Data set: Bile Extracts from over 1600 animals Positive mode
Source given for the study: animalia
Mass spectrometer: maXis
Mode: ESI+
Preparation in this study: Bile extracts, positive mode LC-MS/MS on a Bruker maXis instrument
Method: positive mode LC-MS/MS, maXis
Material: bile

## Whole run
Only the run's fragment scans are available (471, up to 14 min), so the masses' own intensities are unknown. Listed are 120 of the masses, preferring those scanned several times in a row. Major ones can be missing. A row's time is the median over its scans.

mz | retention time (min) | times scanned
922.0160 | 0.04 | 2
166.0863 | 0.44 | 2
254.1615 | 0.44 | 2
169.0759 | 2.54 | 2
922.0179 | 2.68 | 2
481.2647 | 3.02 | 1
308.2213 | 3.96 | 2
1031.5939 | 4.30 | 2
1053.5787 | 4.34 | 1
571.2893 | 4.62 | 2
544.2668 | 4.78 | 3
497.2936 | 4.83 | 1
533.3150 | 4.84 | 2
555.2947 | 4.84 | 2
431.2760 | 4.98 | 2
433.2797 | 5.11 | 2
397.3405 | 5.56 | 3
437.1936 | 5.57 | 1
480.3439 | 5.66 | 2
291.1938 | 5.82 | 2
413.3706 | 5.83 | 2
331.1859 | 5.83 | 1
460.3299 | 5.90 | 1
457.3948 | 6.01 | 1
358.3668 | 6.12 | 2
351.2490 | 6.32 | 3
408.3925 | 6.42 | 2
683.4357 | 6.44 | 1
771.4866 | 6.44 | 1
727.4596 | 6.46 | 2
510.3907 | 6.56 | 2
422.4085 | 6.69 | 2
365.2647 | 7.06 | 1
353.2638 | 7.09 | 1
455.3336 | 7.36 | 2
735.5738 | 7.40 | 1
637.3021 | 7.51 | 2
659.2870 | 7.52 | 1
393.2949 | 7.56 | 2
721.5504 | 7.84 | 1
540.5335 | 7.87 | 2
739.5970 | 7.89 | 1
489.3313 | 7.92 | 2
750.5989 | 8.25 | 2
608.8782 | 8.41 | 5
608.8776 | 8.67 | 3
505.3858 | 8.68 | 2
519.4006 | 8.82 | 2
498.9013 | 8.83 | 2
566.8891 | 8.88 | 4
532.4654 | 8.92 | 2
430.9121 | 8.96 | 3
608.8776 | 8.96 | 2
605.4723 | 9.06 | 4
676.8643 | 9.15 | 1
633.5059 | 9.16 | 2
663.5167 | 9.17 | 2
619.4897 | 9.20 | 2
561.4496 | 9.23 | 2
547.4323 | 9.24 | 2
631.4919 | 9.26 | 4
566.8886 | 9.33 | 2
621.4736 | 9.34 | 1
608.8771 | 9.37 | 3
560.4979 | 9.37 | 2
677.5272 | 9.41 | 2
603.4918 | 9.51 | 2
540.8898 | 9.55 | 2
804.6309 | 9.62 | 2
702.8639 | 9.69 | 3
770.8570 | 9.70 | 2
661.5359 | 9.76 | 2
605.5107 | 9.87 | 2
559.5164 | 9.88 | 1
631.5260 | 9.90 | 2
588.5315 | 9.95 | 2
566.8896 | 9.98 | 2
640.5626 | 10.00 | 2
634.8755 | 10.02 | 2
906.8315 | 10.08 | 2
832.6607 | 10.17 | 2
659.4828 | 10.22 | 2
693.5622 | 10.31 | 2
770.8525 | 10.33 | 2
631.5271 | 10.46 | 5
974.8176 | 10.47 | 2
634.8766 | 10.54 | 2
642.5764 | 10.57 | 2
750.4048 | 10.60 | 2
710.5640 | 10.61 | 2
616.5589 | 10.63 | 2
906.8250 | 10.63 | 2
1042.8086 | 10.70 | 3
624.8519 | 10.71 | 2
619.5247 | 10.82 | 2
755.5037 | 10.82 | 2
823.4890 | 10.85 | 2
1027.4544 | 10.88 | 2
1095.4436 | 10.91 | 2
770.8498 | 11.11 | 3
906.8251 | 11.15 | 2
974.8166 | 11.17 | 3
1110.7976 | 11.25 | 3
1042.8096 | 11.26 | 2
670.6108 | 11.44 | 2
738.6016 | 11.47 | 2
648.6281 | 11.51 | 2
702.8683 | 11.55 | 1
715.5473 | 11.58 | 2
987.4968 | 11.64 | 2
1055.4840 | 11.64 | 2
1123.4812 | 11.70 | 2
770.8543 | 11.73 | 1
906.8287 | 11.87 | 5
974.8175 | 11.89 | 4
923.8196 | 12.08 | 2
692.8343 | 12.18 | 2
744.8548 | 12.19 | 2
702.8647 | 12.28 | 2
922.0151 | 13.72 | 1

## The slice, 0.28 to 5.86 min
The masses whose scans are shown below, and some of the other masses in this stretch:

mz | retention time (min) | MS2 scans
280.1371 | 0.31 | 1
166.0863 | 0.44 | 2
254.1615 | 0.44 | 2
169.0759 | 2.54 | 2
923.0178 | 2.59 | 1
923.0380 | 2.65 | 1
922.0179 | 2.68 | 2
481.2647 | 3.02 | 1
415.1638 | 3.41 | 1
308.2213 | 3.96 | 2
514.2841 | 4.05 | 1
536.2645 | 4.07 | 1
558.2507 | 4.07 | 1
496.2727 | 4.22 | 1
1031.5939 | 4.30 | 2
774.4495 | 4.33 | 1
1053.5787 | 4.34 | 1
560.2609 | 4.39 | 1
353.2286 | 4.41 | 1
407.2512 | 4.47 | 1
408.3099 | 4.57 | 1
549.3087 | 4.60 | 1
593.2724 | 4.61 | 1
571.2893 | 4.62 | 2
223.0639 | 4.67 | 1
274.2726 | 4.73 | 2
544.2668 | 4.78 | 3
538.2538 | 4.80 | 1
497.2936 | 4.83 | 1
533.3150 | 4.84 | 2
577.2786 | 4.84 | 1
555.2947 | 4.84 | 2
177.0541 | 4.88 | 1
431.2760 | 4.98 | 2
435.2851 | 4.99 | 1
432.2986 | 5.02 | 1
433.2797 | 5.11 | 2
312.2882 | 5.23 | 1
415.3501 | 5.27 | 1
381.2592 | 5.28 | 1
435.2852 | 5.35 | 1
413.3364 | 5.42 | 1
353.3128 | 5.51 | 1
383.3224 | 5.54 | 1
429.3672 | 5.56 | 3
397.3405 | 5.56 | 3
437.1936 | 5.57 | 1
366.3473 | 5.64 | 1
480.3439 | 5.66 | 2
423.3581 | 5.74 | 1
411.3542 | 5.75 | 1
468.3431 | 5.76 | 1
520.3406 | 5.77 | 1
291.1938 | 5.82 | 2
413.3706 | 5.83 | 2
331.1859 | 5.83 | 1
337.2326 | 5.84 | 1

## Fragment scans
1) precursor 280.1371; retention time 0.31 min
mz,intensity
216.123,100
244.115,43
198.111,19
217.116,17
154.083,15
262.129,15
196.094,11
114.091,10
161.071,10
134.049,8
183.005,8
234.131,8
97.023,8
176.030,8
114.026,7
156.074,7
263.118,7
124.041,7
Tentative composition C11H22NO7+.
Annotated peaks:
  114.091: C6H12NO+ (loss of C5H10O6)
  198.111: C10H16NO3+
  216.123: C10H18NO4+ (loss of CH2O2 + H2O)
  244.115: C11H18NO5+ (loss of 2 H2O)
  262.129: C11H20NO6+ (loss of H2O)

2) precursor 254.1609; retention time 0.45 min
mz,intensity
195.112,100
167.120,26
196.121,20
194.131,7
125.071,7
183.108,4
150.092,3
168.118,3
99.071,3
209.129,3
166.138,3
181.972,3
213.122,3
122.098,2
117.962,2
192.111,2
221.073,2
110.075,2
Tentatively Verpacamide A, NC(N)=NCCCC1NC(=O)C2CCCN2C1=O or a related isomer (C11H19N5O2, [M+H]+). This scan alone may not settle the call.
Annotated peaks:
  125.071: C6H9N2O+ (loss of C5H11N3O)
  195.112: C10H15N2O2+ (loss of CH5N3)

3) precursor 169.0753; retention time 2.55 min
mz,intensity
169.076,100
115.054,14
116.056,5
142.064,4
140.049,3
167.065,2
Tentatively Norharman, c1ccc2c(c1)[nH]c1cnccc12 (C11H8N2, [M+H]+).
Annotated peaks:
  115.054: C9H7+ (loss of C2H2N2)
  140.049: C10H6N+ (loss of CH3N)
  142.064: C10H8N+ (loss of HCN)
  169.076: C11H9N2+ precursor
Chance of each structure for C11H8N2 [M+H]+:
  Norharman, c1ccc2c(c1)[nH]c1cnccc12 0.51
  5-Carboline, c1ccc2c(c1)[nH]c1ccncc12 0.04
  other 0.45

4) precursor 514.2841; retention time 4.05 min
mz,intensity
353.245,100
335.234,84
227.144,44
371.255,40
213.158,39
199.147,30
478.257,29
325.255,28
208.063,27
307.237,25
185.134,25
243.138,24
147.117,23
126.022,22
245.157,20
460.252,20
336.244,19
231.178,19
Tentative composition C26H44NO7S+. Class: Steroids and steroid derivatives. This scan alone may not settle the call.
Annotated peaks:
  126.022: C2H8NO3S+
  147.117: C11H15+
  185.134: C11H21S+
  199.147: C15H19+
  208.063: C7H14NO4S+
  227.144: C13H23OS+
  231.178: C13H27OS+
  243.138: C16H19O2+
  245.157: C13H25O2S+
  325.255: C20H37OS+ (loss of C6H7NO6)
  335.234: C24H31O+
  353.245: C24H33O2+
  371.255: C24H35O3+
  460.252: C26H38NO4S+ (loss of 3 H2O)
  478.257: C26H40NO5S+ (loss of 2 H2O)
Chance of each structure for C26H43NO7S [M+H]+:
  CC(CCC(=O)NCCS(=O)(=O)O)C1CCC2C3C(=CC(O)C12C)C1(C)CCC(O)CC1CC3O 0.22
  CC(CCC(=O)NCCS(=O)(=O)O)C1CCC23C4C(CC(O)C12C)C1(C)CCC(O)CC1CC43O 0.04
  other 0.74

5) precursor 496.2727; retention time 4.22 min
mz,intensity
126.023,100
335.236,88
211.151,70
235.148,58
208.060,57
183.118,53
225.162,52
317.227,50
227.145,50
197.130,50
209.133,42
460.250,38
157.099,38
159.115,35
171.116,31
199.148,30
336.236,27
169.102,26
The ion is C26H42NO6S+. Class: Steroids and steroid derivatives.
Annotated peaks:
  169.102: C10H17S+
  171.116: C13H15+
  183.118: C11H19S+
  197.130: C15H17+
  199.148: C15H19+
  208.060: C10H10NO4+
  209.133: C16H17+
  211.151: C13H23S+
  225.162: C17H21+
  227.145: C13H23OS+
  235.148: C18H19+
  460.250: C26H38NO4S+ (loss of 2 H2O)

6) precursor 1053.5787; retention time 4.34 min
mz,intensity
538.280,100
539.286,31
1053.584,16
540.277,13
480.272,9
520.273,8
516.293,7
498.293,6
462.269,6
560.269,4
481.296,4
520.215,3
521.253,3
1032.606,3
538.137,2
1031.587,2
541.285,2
The ion is C52H90N2NaO14S2+. Much of the strong signal is not assigned to this ion.

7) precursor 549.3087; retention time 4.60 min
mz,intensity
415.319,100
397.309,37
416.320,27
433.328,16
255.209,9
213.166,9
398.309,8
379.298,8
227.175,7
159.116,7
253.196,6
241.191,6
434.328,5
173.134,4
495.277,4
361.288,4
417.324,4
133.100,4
The ion is C27H49O9S+. This scan alone may not settle the call. Much of the strong signal is not assigned to this ion.

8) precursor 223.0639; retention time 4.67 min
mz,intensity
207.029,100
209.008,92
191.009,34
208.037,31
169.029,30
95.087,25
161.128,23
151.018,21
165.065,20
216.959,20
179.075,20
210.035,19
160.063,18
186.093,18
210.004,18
Likely siloxane background ion. This scan alone may not settle the call.

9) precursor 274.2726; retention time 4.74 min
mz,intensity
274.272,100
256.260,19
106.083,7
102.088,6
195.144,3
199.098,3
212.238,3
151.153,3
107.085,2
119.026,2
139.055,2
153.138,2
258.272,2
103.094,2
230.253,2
The ion is C16H36NO2+. This scan alone may not settle the call.

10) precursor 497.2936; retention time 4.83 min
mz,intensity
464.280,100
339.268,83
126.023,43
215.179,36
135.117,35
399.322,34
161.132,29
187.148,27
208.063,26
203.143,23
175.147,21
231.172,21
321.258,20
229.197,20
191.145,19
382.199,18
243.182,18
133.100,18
C27H45O6S+; most likely C27H48O8S as [M+H-2H2O]+. No structure assigned. Class: Steroids and steroid derivatives. This scan alone may not settle the call.
Annotated peaks:
  133.100: C10H13+
  135.117: C10H15+
  161.132: C12H17+
  175.147: C13H19+
  187.148: C14H19+
  191.145: C10H23OS+
  203.143: C14H19O+
  215.179: C16H23+
  229.197: C14H29S+
  231.172: C16H23O+
  321.258: C21H37S+ (loss of C6H8O6)
  399.322: C27H43O2+ (loss of H2O4S)
Chance of each structure for C27H48O8S [M+H-2H2O]+:
  CC(COS(=O)(=O)O)C(O)CCC(C)C1CCC2C3C(O)CC4CC(O)CCC4(C)C3CC(O)C12C 0.04
  CC(CO)C(CCC(C)C1CCC2C3C(O)CC4CC(O)CCC4(C)C3CC(O)C12C)OS(=O)(=O)O (in silico) 0.03
  5b-Cyprinol sulfate, CC(CCCC(CO)COS(=O)(=O)O)C1CCC2C3C(O)CC4CC(O)CCC4(C)C3CC(O)C12C 0.03
  other 0.90

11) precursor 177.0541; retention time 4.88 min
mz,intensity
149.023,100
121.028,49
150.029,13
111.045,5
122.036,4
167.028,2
Tentatively Monoethyl phthalate, CCOC(=O)c1ccccc1C(=O)O (C10H10O4, [M+H-H2O]+). Class: Benzene and substituted derivatives.
Annotated peaks:
  121.028: C7H5O2+ (loss of C3H4O)
  149.023: C8H5O3+ (loss of C2H4)
Chance of each structure for C10H10O4 [M+H-H2O]+:
  Monoethyl phthalate, CCOC(=O)c1ccccc1C(=O)O 0.60
  other 0.40

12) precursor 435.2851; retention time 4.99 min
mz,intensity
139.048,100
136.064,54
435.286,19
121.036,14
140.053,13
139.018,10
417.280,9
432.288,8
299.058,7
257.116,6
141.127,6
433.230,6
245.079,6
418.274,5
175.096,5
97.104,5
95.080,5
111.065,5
Tentative composition C27H40NaO3+. This ion alone may not settle the call. Much of the strong signal is not assigned to this ion.

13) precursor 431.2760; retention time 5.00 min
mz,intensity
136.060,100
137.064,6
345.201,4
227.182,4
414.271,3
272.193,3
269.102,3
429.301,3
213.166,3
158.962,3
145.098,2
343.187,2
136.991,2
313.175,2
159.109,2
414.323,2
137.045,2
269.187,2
The ion is C24H40NaO5+. This scan alone may not settle the call. Much of the strong signal is not assigned to this ion.

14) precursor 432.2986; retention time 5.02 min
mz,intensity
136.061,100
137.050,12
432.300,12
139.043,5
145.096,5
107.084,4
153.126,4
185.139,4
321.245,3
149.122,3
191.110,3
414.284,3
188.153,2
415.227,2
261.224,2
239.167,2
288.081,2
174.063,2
C23H38N5O3+; most likely C23H37N5O3 as [M+H]+. No structure assigned.
Annotated peaks:
  136.061: C5H6N5+
  145.096: C6H13N2O2+
  432.300: C23H38N5O3+ precursor
Chance of each structure for C23H37N5O3 [M+H]+:
  O=C(O)CCCCCCCCCCCCCCCCC(=O)Nc1ncnc2nc[nH]c12 (in silico) 0.15
  other 0.85

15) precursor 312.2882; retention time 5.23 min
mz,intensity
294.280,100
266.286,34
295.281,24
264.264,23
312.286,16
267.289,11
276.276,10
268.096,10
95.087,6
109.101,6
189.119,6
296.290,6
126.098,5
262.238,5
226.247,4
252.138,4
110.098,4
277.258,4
The ion is C19H38NO2+. This scan alone may not settle the call.

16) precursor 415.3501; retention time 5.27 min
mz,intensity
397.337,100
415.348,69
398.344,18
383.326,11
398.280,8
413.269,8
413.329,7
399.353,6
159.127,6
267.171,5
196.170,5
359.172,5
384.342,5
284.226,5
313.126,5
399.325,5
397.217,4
Losses from the precursor: H2O to 397.337. Formula candidates: C23H47N2O4+, score 0.79. If right, neutral C23H46N2O4, [M+H]+. If C23H47N2O4+: assigned product ions: 397.337 C23H45N2O3+, 383.326 C22H43N2O3+, 196.170 C12H22NO+. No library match.

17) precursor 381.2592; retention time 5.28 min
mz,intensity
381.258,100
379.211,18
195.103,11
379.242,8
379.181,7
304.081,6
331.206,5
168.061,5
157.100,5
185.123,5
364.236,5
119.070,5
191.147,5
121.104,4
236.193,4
The ion is C20H38NaO5+. This ion alone may not settle the call.

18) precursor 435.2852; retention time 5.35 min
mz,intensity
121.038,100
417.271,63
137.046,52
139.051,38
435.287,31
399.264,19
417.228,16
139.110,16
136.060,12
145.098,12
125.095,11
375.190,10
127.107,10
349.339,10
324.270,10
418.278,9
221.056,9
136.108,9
Tentative composition C24H39N2O5+.
Annotated peaks:
  121.038: C6H5N2O+
  125.095: C8H13O+
  136.060: C4H10NO4+
  139.110: C9H15O+
  221.056: C10H9N2O4+
  399.264: C24H35N2O3+ (loss of 2 H2O)
  417.271: C24H37N2O4+ (loss of H2O)
  435.287: C24H39N2O5+ precursor

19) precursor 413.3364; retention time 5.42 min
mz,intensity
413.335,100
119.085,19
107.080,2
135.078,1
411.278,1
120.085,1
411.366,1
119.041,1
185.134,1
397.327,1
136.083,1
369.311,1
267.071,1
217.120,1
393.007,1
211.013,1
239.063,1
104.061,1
Small ions: 119.085 C9H11+, 107.080 C3H11N2O2+. Formula candidates: C23H45N2O4+, score 0.22. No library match.

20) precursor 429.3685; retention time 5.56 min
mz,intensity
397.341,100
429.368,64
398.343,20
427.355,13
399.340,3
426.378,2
Losses from the precursor: CH4O to 397.341. Formula candidates: C24H49N2O4+, score 0.28. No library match.

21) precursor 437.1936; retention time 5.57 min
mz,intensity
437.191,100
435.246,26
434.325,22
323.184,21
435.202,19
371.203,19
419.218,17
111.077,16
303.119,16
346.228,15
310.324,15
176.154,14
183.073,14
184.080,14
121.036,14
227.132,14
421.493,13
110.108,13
Tentative composition C24H30NaO6+. This scan alone may not settle the call.

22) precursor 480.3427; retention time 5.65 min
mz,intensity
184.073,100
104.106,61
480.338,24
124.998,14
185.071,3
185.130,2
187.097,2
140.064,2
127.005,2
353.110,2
C24H51NO6P+; most likely C24H50NO6P as [M+H]+. No structure assigned. Class: Glycerophospholipids.
Annotated peaks:
  104.106: C5H14NO+
  184.073: C5H15NO4P+
  480.338: C24H51NO6P+ precursor

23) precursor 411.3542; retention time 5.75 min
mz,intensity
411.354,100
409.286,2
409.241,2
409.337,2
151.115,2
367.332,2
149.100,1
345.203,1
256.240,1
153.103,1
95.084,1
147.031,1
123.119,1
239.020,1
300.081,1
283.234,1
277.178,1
Tentative composition C24H47N2O3+. This scan alone may not settle the call.

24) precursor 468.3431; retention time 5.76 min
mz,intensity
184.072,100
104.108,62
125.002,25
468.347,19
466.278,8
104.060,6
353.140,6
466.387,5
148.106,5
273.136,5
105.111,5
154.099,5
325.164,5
Tentatively the lipid LPC O-15:0 (C23H50NO6P, [M+H]+).
Annotated peaks:
  184.072: C5H15NO4P+
  468.347: C23H51NO6P+ precursor

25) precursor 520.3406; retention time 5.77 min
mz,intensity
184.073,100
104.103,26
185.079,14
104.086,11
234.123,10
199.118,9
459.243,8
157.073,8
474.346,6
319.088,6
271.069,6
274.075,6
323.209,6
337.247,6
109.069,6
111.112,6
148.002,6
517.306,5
Likely the lipid LPC 18:2 (C26H50NO7P, [M+H]+).
Annotated peaks:
  234.123: C10H21NO3P+
  337.247: C17H38O4P+ (loss of C9H13NO3)

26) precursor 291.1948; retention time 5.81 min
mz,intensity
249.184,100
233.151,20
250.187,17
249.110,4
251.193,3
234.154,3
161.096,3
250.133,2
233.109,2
The ion is C18H27O3+. This scan alone may not settle the call.
Annotated peaks:
  233.151: C15H21O2+ (loss of C3H6O)
  249.184: C16H25O2+ (loss of C2H2O)
Chance of each structure:
  COC(=O)CC(O)c1cc(C(C)(C)C)c(O)c(C(C)(C)C)c1 as [M+H-H2O]+ 0.07
  1-(3,5-ditert-butyl-4-hydroxyphenyl)butane-1,3-dione, CC(=O)CC(=O)c1cc(C(C)(C)C)c(O)c(C(C)(C)C)c1 as [M+H]+ 0.04
  other 0.89

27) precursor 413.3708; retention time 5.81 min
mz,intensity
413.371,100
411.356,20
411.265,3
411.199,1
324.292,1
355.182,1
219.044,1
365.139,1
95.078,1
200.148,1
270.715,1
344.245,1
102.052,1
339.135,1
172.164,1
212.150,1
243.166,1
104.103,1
Formula candidates: C24H49N2O3+, score 0.16. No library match.

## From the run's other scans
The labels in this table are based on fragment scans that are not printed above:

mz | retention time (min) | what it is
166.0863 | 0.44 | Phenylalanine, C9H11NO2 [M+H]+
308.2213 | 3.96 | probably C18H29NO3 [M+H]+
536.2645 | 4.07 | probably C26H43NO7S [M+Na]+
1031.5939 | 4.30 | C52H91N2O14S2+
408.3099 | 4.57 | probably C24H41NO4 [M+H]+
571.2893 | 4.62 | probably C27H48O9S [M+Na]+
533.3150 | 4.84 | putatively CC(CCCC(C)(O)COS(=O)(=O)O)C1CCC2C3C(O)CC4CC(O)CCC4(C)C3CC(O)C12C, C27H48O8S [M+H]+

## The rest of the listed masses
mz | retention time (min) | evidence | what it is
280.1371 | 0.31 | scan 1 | tentatively C11H22NO7+
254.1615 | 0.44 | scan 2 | tentatively Verpacamide A or an isomer, C11H19N5O2 [M+H]+
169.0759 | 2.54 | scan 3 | tentatively Norharman, C11H8N2 [M+H]+
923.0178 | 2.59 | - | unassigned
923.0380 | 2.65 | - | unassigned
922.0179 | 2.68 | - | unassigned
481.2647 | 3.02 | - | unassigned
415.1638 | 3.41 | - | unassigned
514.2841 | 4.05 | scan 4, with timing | probably [M+H]+ of the molecule that gives 536.2645 (C26H43NO7S)
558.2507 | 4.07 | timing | probably [M+2Na-H]+ of the molecule that gives 536.2645 (C26H43NO7S)
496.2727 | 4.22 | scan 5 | C26H42NO6S+
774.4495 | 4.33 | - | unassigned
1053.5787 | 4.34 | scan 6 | probably C52H90N2NaO14S2+ (the spectrum may be mixed)
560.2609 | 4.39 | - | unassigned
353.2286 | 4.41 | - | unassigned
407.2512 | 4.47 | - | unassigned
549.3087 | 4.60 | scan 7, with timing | probably [M+H]+ of the molecule that gives 571.2893 (C27H48O9S)
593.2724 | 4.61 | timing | probably [M+2Na-H]+ of the molecule that gives 571.2893 (C27H48O9S)
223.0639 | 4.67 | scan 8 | probably a siloxane background ion
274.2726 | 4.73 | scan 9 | probably C16H36NO2+
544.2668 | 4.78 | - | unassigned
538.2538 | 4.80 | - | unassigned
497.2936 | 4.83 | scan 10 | probably C27H48O8S [M+H-2H2O]+
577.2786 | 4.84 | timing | probably [M+2Na-H]+ of the molecule that gives 533.3150 (C27H48O8S)
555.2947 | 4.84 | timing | probably [M+Na]+ of the molecule that gives 533.3150 (C27H48O8S)
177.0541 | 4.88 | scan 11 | tentatively Monoethyl phthalate, C10H10O4 [M+H-H2O]+, usually a lab contaminant
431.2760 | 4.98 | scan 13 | probably C24H40NaO5+ (the spectrum may be mixed)
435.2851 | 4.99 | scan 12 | tentatively C27H40NaO3+ (the spectrum may be mixed)
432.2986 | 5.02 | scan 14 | probably C23H37N5O3 [M+H]+
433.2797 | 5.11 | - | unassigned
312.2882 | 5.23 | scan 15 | probably C19H38NO2+
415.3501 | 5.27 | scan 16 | unassigned
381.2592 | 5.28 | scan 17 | probably C20H38NaO5+
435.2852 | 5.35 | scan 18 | tentatively C24H39N2O5+
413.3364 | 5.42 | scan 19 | unassigned
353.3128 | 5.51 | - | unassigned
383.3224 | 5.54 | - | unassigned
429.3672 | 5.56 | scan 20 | unassigned
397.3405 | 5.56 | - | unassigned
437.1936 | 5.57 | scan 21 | tentatively C24H30NaO6+
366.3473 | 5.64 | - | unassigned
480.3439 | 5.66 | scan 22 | probably C24H50NO6P [M+H]+
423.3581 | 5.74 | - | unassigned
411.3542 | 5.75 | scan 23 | tentatively C24H47N2O3+
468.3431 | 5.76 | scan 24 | tentatively LPC O-15:0, C23H50NO6P [M+H]+
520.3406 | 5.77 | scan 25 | likely LPC 18:2, C26H50NO7P [M+H]+
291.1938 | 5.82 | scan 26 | probably C18H27O3+
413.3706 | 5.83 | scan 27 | unassigned
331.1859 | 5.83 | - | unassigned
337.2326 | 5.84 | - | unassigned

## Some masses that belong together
- At 4.07 min, 3 masses probably come from one molecule, C26H43NO7S: 536.2645 [M+Na]+, 514.2841 [M+H]+ and 558.2507 [M+2Na-H]+.
- At 4.62 min, 3 masses probably come from one molecule, C27H48O9S: 571.2893 [M+Na]+, 549.3087 [M+H]+ and 593.2724 [M+2Na-H]+.
- At 4.84 min, 3 masses probably come from one molecule, putatively CC(CCCC(C)(O)COS(=O)(=O)O)C1CCC2C3C(O)CC4CC(O)CCC4(C)C3CC(O)C12C (C27H48O8S): 533.3150 [M+H]+, 555.2947 [M+Na]+ and 577.2786 [M+2Na-H]+.